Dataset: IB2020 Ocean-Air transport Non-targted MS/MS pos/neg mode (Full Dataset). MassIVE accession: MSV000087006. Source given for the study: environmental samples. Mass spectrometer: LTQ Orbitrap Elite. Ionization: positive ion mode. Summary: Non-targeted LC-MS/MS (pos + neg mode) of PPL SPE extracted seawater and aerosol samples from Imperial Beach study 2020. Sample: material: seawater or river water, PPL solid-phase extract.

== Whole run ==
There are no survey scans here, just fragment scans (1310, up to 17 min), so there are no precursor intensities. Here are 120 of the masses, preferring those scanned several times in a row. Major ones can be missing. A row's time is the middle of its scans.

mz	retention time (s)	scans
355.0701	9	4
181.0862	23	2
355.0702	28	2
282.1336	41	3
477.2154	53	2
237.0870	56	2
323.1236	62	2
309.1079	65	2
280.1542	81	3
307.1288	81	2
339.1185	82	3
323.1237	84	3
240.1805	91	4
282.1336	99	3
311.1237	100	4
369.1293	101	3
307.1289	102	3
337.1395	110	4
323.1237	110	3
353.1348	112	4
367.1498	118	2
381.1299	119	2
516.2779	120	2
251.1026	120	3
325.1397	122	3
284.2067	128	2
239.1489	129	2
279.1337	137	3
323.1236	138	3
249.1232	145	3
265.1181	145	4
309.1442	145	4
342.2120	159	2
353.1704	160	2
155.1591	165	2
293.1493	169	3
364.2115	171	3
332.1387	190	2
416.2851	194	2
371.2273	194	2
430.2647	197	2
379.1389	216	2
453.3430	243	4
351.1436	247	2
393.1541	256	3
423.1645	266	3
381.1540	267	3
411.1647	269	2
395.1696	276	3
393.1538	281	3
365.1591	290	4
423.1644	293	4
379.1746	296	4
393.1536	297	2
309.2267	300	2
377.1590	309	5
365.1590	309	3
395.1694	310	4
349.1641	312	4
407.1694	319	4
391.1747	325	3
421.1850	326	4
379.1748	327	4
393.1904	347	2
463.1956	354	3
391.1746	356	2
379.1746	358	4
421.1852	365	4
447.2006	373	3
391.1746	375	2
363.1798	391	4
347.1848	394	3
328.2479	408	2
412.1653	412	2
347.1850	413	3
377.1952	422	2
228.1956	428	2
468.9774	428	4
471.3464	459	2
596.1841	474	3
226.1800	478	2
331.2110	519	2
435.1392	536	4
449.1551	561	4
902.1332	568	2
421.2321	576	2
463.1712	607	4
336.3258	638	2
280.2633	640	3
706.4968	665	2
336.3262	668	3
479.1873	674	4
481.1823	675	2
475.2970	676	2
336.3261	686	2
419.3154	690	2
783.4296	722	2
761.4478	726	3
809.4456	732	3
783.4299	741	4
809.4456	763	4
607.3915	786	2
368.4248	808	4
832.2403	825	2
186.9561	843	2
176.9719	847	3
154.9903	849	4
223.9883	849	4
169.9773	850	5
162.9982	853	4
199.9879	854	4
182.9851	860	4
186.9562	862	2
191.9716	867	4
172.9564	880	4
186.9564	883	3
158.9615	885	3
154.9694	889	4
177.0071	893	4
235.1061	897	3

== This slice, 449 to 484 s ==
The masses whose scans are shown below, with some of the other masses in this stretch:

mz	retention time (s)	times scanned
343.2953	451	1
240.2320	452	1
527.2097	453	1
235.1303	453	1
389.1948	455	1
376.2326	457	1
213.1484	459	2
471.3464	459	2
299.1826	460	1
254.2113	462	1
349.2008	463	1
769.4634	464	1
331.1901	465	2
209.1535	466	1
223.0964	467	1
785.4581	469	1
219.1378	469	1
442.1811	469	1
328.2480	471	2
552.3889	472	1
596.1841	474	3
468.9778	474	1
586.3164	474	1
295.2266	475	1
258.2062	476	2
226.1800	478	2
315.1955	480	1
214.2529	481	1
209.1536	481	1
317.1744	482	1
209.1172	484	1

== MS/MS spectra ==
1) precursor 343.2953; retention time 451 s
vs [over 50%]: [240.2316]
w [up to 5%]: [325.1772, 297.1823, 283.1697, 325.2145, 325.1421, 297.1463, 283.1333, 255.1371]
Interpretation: The ion is C19H39N2O3+. Estimated probability 1.00. Class: Carboxylic acids and derivatives.
Peak assignments:
- m/z 240.2316 C15H30NO+

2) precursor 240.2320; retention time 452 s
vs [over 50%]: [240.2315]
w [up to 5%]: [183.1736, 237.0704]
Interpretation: The ion is C15H30NO+. This scan alone may not settle the call. Estimated probability 0.91.
Peak assignments:
- m/z 240.2315 C15H30NO+ precursor
- m/z 183.1736 C12H23O+ (C3H7N lost)

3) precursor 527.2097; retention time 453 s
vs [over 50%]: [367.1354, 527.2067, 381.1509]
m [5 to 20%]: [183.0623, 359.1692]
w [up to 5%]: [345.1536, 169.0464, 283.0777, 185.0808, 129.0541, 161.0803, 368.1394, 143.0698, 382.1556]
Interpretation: C23H36NaO12+; most likely C23H36O12 as [M+Na]+. No structure assigned. Estimated probability 0.99.
Peak assignments:
- m/z 527.2067 C23H36NaO12+ precursor
- m/z 381.1509 C17H26NaO8+
- m/z 367.1354 C16H24NaO8+
- m/z 359.1692 C17H27O8+
- m/z 345.1536 C16H25O8+
- m/z 183.0623 C7H12NaO4+

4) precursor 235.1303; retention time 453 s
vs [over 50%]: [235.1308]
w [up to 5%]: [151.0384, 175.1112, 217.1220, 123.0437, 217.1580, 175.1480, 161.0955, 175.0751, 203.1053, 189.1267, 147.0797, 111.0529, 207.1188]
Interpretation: Best ion formula, uncertain: C12H20NaO3+.

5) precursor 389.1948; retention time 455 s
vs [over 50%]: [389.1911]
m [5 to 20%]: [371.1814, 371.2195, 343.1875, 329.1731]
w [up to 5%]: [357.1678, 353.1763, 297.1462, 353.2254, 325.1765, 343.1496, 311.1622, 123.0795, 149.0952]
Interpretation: Precursor loses CH4O to 357.1678, CH2O2 to 343.1875, C2H4O2 to 329.1731. Low-mass fragments fit 149.0952 C10H13O+. No confident formula. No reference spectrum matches.

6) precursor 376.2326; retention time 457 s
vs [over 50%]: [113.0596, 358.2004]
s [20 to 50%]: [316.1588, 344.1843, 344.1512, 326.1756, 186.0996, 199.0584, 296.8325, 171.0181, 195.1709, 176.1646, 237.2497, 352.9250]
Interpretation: Best ion formula, uncertain: C18H34NO7+. This ion alone may not settle the call.

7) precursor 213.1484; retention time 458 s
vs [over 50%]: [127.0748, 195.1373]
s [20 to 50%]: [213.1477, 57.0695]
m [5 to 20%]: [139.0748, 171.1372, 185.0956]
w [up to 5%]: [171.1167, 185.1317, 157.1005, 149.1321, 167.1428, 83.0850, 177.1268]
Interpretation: The ion is C12H21O3+. Estimated probability 1.00.
Peak assignments:
- m/z 213.1477 C12H21O3+ precursor
- m/z 195.1373 C12H19O2+ (H2O lost)
- m/z 171.1372 C10H19O2+ (C2H2O lost)
- m/z 139.0748 C8H11O2+ (C4H10O lost)
- m/z 127.0748 C7H11O2+ (C5H10O lost)
- m/z 57.0695 C4H9+

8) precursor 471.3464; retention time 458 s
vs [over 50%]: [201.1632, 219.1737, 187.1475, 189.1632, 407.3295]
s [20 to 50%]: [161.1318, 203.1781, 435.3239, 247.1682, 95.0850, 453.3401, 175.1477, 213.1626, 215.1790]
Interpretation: The ion is C30H47O4+. Estimated probability 1.00. Class: Prenol lipids.
Peak assignments:
- m/z 435.3239 C30H43O2+ (2 H2O lost)
- m/z 407.3295 C29H43O+ (CH2O2 + H2O lost)
- m/z 247.1682 C16H23O2+
- m/z 219.1737 C15H23O+
- m/z 215.1790 C16H23+
- m/z 213.1626 C16H21+
- m/z 203.1781 C15H23+
- m/z 201.1632 C15H21+
- m/z 189.1632 C14H21+
- m/z 187.1475 C14H19+
- m/z 175.1477 C13H19+
- m/z 161.1318 C12H17+
- m/z 95.0850 C7H11+

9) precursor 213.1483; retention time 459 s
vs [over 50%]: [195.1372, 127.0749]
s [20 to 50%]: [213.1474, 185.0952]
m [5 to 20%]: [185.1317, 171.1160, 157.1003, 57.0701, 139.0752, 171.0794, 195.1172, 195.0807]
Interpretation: C12H21O3+; most likely C12H20O3 as [M+H]+. No structure assigned. Estimated probability 0.92.
Peak assignments:
- m/z 213.1474 C12H21O3+ precursor
- m/z 195.1372 C12H19O2+ (H2O lost)
- m/z 139.0752 C8H11O2+ (C4H10O lost)
- m/z 127.0749 C7H11O2+ (C5H10O lost)
- m/z 57.0701 C4H9+

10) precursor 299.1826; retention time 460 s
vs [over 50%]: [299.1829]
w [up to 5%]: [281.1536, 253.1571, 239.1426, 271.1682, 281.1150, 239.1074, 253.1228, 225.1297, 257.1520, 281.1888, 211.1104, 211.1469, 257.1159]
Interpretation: Likely calcium adduct ion: CaC14H31N2S+. Estimated probability 0.62.

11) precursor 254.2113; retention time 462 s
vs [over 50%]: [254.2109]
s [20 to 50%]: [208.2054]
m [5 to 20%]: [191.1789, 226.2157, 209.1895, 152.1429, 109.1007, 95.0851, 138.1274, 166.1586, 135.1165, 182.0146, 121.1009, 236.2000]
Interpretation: The ion is C15H28NO2+. Estimated probability 0.96.
Peak assignments:
- m/z 254.2109 C15H28NO2+ precursor
- m/z 236.2000 C15H26NO+ (H2O lost)
- m/z 226.2157 C14H28NO+ (CO lost)
- m/z 209.1895 C14H25O+ (CH3NO lost)
- m/z 208.2054 C14H26N+ (CH2O2 lost)
- m/z 191.1789 C14H23+ (CH5NO2 lost)
- m/z 166.1586 C11H20N+ (C4H8O2 lost)
- m/z 152.1429 C10H18N+
- m/z 138.1274 C9H16N+
- m/z 135.1165 C10H15+
- m/z 121.1009 C9H13+
- m/z 109.1007 C8H13+
- m/z 95.0851 C7H11+

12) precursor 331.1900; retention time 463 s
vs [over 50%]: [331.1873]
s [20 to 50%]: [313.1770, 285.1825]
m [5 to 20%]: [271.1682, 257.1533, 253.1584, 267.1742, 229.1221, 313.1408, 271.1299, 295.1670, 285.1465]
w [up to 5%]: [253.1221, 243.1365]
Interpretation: The ion is C20H27O4+. Estimated probability 1.00.
Peak assignments:
- m/z 331.1873 C20H27O4+ precursor
- m/z 285.1465 C18H21O3+ (C2H6O lost)
- m/z 271.1682 C18H23O2+ (C2H4O2 lost)
- m/z 267.1742 C19H23O+ (CH2O2 + H2O lost)
- m/z 257.1533 C17H21O2+ (C3H6O2 lost)
- m/z 253.1584 C18H21O+ (C2H6O3 lost)
- m/z 253.1221 C17H17O2+
- m/z 243.1365 C16H19O2+ (C4H8O2 lost)
- m/z 229.1221 C15H17O2+

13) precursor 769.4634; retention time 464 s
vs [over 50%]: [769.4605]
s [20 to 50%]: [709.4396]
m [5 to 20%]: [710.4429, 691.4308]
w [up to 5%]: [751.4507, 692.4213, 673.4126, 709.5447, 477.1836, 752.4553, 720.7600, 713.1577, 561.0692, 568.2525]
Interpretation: Precursor loses H2O to 751.4507, C2H4O2 to 709.4396. No confident formula. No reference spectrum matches.

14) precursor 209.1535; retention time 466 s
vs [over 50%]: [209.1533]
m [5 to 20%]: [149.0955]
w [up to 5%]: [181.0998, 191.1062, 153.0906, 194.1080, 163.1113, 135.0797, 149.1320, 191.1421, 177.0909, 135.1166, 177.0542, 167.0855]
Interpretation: C13H21O2+; most likely C13H20O2 as [M+H]+. No structure assigned. Estimated probability 0.84.
Peak assignments:
- m/z 209.1533 C13H21O2+ precursor
- m/z 191.1421 C13H19O+ (H2O lost)
- m/z 163.1113 C11H15O+ (C2H6O lost)
- m/z 153.0906 C9H13O2+ (C4H8 lost)
- m/z 149.1320 C11H17+ (C2H4O2 lost)
- m/z 149.0955 C10H13O+ (C3H8O lost)
- m/z 135.1166 C10H15+ (C3H6O2 lost)
- m/z 135.0797 C9H11O+ (C4H10O lost)

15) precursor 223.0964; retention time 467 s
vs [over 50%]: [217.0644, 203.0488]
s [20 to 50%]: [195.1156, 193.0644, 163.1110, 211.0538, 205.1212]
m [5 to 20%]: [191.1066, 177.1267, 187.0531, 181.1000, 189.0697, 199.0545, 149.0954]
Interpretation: The ion is C12H15O4+. This scan alone may not settle the call.

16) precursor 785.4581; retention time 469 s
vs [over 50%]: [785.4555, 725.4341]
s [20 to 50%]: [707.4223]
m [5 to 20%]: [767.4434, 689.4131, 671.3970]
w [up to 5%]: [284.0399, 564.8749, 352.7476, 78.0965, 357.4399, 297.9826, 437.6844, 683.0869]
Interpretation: Precursor loses H2O to 767.4434, C2H4O2 to 725.4341. No confident formula. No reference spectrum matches.

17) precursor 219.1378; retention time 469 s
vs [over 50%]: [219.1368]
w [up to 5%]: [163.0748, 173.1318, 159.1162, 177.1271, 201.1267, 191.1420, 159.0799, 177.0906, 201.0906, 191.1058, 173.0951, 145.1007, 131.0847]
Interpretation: The ion is C14H19O2+. Estimated probability 1.00.
Peak assignments:
- m/z 219.1368 C14H19O2+ precursor
- m/z 201.1267 C14H17O+ (H2O lost)
- m/z 191.1420 C13H19O+ (CO lost)
- m/z 191.1058 C12H15O2+ (C2H4 lost)
- m/z 177.1271 C12H17O+ (C2H2O lost)
- m/z 177.0906 C11H13O2+ (C3H6 lost)
- m/z 173.1318 C13H17+ (CH2O2 lost)
- m/z 173.0951 C12H13O+ (C2H6O lost)
- m/z 163.0748 C10H11O2+ (C4H8 lost)
- m/z 159.1162 C12H15+ (C2H4O2 lost)
- m/z 159.0799 C11H11O+ (C3H8O lost)
- m/z 145.1007 C11H13+ (C3H6O2 lost)
- m/z 131.0847 C10H11+ (C4H8O2 lost)

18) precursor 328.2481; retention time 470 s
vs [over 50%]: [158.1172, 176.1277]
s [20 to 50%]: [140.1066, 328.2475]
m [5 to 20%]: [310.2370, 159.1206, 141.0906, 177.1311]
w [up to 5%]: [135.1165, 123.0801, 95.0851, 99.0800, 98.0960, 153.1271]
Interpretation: Level 2: C18H33NO4 | [M+H]+ | C1CCCCC(=O)NC(CC(C)C)C(O)CC(=O)OC(C)CC1.
Peak assignments:
- m/z 328.2475 C18H34NO4+ precursor
- m/z 310.2370 C18H32NO3+ (H2O lost)
- m/z 176.1277 C8H18NO3+
- m/z 158.1172 C8H16NO2+
- m/z 140.1066 C8H14NO+
- m/z 135.1165 C10H15+
- m/z 123.0801 C8H11O+

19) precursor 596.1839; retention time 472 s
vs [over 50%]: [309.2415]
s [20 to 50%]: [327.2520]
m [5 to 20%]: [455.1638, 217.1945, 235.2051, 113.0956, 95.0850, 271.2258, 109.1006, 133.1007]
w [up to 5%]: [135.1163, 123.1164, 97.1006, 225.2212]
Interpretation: Precursor loses C2H8NO4P to 455.1638. Low-mass fragments fit 133.1007 C10H13+, 113.0956 C7H13O+, 109.1006 C8H13+, 95.0850 C7H11+. No confident formula. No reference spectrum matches.

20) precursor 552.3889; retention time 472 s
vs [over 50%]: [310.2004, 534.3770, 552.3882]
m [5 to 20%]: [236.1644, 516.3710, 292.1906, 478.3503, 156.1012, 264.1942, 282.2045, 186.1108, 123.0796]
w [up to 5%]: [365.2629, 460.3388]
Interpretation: Best ion formula, uncertain: C31H54NO7+. Estimated probability 0.84.
Peak assignments:
- m/z 552.3882 C31H54NO7+ precursor
- m/z 534.3770 C31H52NO6+ (H2O lost)
- m/z 478.3503 C28H48NO5+ (C3H6O2 lost)
- m/z 460.3388 C28H46NO4+ (C3H8O3 lost)
- m/z 310.2004 C17H28NO4+
- m/z 292.1906 C17H26NO3+
- m/z 282.2045 C16H28NO3+
- m/z 264.1942 C16H26NO2+
- m/z 236.1644 C14H22NO2+
- m/z 186.1108 C9H16NO3+
- m/z 156.1012 C8H14NO2+
- m/z 123.0796 C8H11O+

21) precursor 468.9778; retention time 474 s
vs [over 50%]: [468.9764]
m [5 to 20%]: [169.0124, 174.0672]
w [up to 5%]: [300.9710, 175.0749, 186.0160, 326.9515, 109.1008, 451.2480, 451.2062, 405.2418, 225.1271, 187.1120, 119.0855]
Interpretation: Low-mass fragments fit 119.0855 C9H11+, 109.1008 C8H13+. No confident formula. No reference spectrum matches.

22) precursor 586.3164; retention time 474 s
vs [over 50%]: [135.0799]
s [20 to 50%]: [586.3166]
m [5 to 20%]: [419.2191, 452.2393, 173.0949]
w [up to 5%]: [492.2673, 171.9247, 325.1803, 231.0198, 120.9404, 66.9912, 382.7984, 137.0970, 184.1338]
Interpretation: Best ion formula, uncertain: C36H44NO6+. Estimated probability 0.84. Class: Benzene and substituted derivatives.
Peak assignments:
- m/z 586.3166 C36H44NO6+ precursor
- m/z 419.2191 C27H31O4+
- m/z 173.0949 C12H13O+
- m/z 135.0799 C9H11O+

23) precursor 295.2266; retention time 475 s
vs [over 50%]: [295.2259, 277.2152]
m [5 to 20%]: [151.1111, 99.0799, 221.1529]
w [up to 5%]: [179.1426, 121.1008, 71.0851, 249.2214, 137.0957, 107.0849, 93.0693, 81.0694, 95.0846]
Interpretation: C18H31O3+; most likely C18H30O3 as [M+H]+. No structure assigned. Estimated probability 1.00.
Peak assignments:
- m/z 295.2259 C18H31O3+ precursor
- m/z 277.2152 C18H29O2+ (H2O lost)
- m/z 221.1529 C14H21O2+ (C4H10O lost)
- m/z 179.1426 C12H19O+
- m/z 151.1111 C10H15O+
- m/z 137.0957 C9H13O+
- m/z 121.1008 C9H13+
- m/z 107.0849 C8H11+
- m/z 99.0799 C6H11O+
- m/z 95.0846 C7H11+
- m/z 93.0693 C7H9+
- m/z 81.0694 C6H9+
- m/z 71.0851 C5H11+

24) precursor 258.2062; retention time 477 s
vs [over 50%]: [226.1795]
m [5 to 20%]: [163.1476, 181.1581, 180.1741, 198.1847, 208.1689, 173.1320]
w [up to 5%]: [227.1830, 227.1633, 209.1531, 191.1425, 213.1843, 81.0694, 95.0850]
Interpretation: C14H28NO3+; most likely C14H27NO3 as [M+H]+. No structure assigned. Estimated probability 0.97. Class: Fatty Acyls.
Ranked candidates for C14H27NO3 [M+H]+:
- COC(=O)CCCCCCCCCCCC(N)=O (in silico) (0.09)
- 14-amino-14-oxotetradecanoic acid, NC(=O)CCCCCCCCCCCCC(=O)O (in silico) (0.03)
- not listed (0.88)
Peak assignments:
- m/z 226.1795 C13H24NO2+ (CH4O lost)
- m/z 208.1689 C13H22NO+
- m/z 198.1847 C12H24NO+ (C2H4O2 lost)
- m/z 181.1581 C12H21O+ (C2H7NO2 lost)
- m/z 180.1741 C12H22N+ (C2H6O3 lost)
- m/z 173.1320 C13H17+
- m/z 163.1476 C12H19+

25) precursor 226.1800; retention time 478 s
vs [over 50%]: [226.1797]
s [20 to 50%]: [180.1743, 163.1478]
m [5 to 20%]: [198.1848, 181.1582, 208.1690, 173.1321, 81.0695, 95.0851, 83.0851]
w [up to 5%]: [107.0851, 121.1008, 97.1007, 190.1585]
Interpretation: The ion is C13H24NO2+. Estimated probability 1.00.
Peak assignments:
- m/z 226.1797 C13H24NO2+ precursor
- m/z 208.1690 C13H22NO+ (H2O lost)
- m/z 198.1848 C12H24NO+ (CO lost)
- m/z 190.1585 C13H20N+ (2 H2O lost)
- m/z 181.1582 C12H21O+ (CH3NO lost)
- m/z 180.1743 C12H22N+ (CH2O2 lost)
- m/z 173.1321 C13H17+ (2 H2O + NH3 lost)
- m/z 163.1478 C12H19+ (CH5NO2 lost)
- m/z 121.1008 C9H13+
- m/z 107.0851 C8H11+
- m/z 97.1007 C7H13+
- m/z 95.0851 C7H11+
- m/z 83.0851 C6H11+
- m/z 81.0695 C6H9+

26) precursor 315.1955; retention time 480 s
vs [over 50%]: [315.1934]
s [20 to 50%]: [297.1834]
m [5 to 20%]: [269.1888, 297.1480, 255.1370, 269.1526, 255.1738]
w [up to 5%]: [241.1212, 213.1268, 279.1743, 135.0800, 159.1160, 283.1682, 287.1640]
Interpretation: The ion is C20H27O3+. Estimated probability 1.00.
Peak assignments:
- m/z 315.1934 C20H27O3+ precursor
- m/z 297.1834 C20H25O2+ (H2O lost)
- m/z 287.1640 C18H23O3+ (C2H4 lost)
- m/z 283.1682 C19H23O2+ (CH4O lost)
- m/z 279.1743 C20H23O+ (2 H2O lost)
- m/z 269.1888 C19H25O+ (CH2O2 lost)
- m/z 269.1526 C18H21O2+ (C2H6O lost)
- m/z 255.1738 C18H23O+ (C2H4O2 lost)
- m/z 255.1370 C17H19O2+ (C3H8O lost)
- m/z 241.1212 C16H17O2+ (C4H10O lost)
- m/z 213.1268 C15H17O+
- m/z 159.1160 C12H15+
- m/z 135.0800 C9H11O+

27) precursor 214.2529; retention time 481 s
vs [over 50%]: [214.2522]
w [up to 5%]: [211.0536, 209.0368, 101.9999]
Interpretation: Best ion formula, uncertain: C14H32N+. This scan alone may not settle the call.

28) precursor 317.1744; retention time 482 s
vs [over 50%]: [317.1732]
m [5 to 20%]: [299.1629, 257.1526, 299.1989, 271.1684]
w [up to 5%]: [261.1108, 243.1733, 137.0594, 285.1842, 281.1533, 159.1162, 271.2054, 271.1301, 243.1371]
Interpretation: The ion is C19H25O4+. Estimated probability 0.99.
Peak assignments:
- m/z 317.1732 C19H25O4+ precursor
- m/z 299.1629 C19H23O3+ (H2O lost)
- m/z 281.1533 C19H21O2+ (2 H2O lost)
- m/z 271.1684 C18H23O2+ (CH2O2 lost)
- m/z 261.1108 C15H17O4+ (C4H8 lost)
- m/z 257.1526 C17H21O2+ (C2H4O2 lost)
- m/z 243.1733 C17H23O+ (C2H2O3 lost)
- m/z 243.1371 C16H19O2+ (C3H6O2 lost)
- m/z 159.1162 C12H15+
- m/z 137.0594 C8H9O2+

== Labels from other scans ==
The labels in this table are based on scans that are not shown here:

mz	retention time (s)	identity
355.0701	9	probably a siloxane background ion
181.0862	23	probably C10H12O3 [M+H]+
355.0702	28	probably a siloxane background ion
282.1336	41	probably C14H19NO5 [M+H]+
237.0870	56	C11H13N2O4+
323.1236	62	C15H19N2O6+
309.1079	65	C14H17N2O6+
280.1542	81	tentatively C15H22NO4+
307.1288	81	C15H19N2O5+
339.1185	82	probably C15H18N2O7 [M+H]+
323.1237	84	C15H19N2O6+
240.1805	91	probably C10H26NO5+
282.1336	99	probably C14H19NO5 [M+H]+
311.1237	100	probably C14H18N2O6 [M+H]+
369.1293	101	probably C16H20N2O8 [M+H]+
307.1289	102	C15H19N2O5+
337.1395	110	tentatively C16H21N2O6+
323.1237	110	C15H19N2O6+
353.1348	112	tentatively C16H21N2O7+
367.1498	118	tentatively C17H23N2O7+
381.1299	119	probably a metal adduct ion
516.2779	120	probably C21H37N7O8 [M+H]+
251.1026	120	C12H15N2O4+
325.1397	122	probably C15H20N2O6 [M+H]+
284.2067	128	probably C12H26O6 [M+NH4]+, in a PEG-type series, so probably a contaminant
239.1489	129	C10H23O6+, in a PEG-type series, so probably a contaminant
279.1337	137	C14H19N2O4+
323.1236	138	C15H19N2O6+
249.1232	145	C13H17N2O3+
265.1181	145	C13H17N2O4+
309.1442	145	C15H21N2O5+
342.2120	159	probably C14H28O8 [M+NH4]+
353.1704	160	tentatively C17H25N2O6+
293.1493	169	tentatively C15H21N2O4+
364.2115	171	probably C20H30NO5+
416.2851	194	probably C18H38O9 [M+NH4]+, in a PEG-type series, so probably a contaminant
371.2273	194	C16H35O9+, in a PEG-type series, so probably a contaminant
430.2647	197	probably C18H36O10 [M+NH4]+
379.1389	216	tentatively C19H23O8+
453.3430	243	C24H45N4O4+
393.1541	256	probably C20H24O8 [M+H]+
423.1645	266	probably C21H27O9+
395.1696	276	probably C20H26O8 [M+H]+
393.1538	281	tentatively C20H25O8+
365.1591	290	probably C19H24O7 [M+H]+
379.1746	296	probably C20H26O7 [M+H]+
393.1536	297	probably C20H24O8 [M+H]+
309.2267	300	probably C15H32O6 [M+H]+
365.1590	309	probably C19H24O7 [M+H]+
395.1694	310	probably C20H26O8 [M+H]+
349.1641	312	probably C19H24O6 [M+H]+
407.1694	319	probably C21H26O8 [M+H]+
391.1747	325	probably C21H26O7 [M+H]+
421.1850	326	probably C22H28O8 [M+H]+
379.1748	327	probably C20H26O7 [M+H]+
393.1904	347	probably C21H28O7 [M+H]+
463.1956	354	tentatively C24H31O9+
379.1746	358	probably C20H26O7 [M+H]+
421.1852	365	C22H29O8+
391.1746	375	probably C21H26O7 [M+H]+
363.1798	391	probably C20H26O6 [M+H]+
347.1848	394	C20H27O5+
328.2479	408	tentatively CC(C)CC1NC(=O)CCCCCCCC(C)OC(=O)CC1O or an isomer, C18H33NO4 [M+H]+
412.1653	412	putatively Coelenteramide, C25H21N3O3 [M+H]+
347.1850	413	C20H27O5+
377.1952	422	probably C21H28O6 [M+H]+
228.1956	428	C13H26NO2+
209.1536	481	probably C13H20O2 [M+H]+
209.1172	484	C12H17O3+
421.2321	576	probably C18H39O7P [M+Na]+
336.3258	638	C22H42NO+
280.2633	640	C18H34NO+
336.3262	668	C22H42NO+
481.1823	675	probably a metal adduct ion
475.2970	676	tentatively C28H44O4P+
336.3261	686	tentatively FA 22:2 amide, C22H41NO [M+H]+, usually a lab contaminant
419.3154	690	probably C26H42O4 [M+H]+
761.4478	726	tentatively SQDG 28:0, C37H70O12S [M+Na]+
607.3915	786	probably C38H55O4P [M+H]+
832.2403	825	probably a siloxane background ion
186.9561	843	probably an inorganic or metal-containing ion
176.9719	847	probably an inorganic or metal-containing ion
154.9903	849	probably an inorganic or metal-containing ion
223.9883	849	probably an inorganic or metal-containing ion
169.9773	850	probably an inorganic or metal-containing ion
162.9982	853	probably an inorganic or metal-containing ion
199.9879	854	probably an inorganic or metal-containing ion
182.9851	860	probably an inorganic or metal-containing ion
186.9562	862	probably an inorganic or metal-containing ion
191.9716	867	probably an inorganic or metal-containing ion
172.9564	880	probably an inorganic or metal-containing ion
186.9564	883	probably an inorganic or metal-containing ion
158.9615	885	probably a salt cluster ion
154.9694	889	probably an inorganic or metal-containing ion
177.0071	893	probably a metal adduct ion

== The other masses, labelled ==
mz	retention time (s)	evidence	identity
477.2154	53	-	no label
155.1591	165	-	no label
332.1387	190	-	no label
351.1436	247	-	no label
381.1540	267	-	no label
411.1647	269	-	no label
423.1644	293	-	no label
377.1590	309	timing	probably [M+H-H2O]+ of the molecule that gives 395.1694 (C20H26O8)
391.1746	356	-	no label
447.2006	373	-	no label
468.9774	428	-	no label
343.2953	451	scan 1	C19H39N2O3+
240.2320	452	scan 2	probably C15H30NO+
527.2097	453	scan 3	probably C23H36O12 [M+Na]+
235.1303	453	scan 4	tentatively C12H20NaO3+
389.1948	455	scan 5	no label
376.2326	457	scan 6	tentatively C18H34NO7+
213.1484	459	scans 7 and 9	probably C12H20O3 [M+H]+
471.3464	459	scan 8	C30H47O4+
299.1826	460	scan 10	probably a calcium adduct ion
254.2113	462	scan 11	C15H28NO2+
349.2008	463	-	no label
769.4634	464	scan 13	no label
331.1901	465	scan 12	C20H27O4+
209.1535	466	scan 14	probably C13H20O2 [M+H]+
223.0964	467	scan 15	probably C12H15O4+
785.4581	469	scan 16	no label
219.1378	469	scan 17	C14H19O2+
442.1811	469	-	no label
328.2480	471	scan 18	putatively CC(C)CC1NC(=O)CCCCCCCC(C)OC(=O)CC1O, C18H33NO4 [M+H]+
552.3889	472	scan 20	tentatively C31H54NO7+
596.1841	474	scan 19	no label
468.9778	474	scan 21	no label
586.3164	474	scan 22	tentatively C36H44NO6+
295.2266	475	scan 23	probably C18H30O3 [M+H]+
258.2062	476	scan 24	probably C14H27NO3 [M+H]+
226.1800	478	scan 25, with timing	probably [M+NH4]+ of the molecule that gives 209.1536 (C13H20O2)
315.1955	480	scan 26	C20H27O3+
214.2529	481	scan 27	tentatively C14H32N+
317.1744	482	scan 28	C19H25O4+
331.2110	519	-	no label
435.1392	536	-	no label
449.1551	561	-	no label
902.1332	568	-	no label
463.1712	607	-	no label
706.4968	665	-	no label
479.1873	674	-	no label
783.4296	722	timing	probably [M+2Na-H]+ of the molecule that gives 761.4478 (tentatively SQDG 28:0)
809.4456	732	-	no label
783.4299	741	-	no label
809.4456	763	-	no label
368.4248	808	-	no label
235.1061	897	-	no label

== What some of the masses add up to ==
- At 310 s, 2 masses probably come from one molecule, C20H26O8: 395.1694 [M+H]+ and 377.1590 [M+H-H2O]+.
- At 481 s, 2 masses probably come from one molecule, C13H20O2: 209.1536 [M+H]+ and 226.1800 [M+NH4]+.
- At 726 s, 2 masses probably come from one molecule, tentatively SQDG 28:0 (C37H70O12S): 761.4478 [M+Na]+ and 783.4296 [M+2Na-H]+.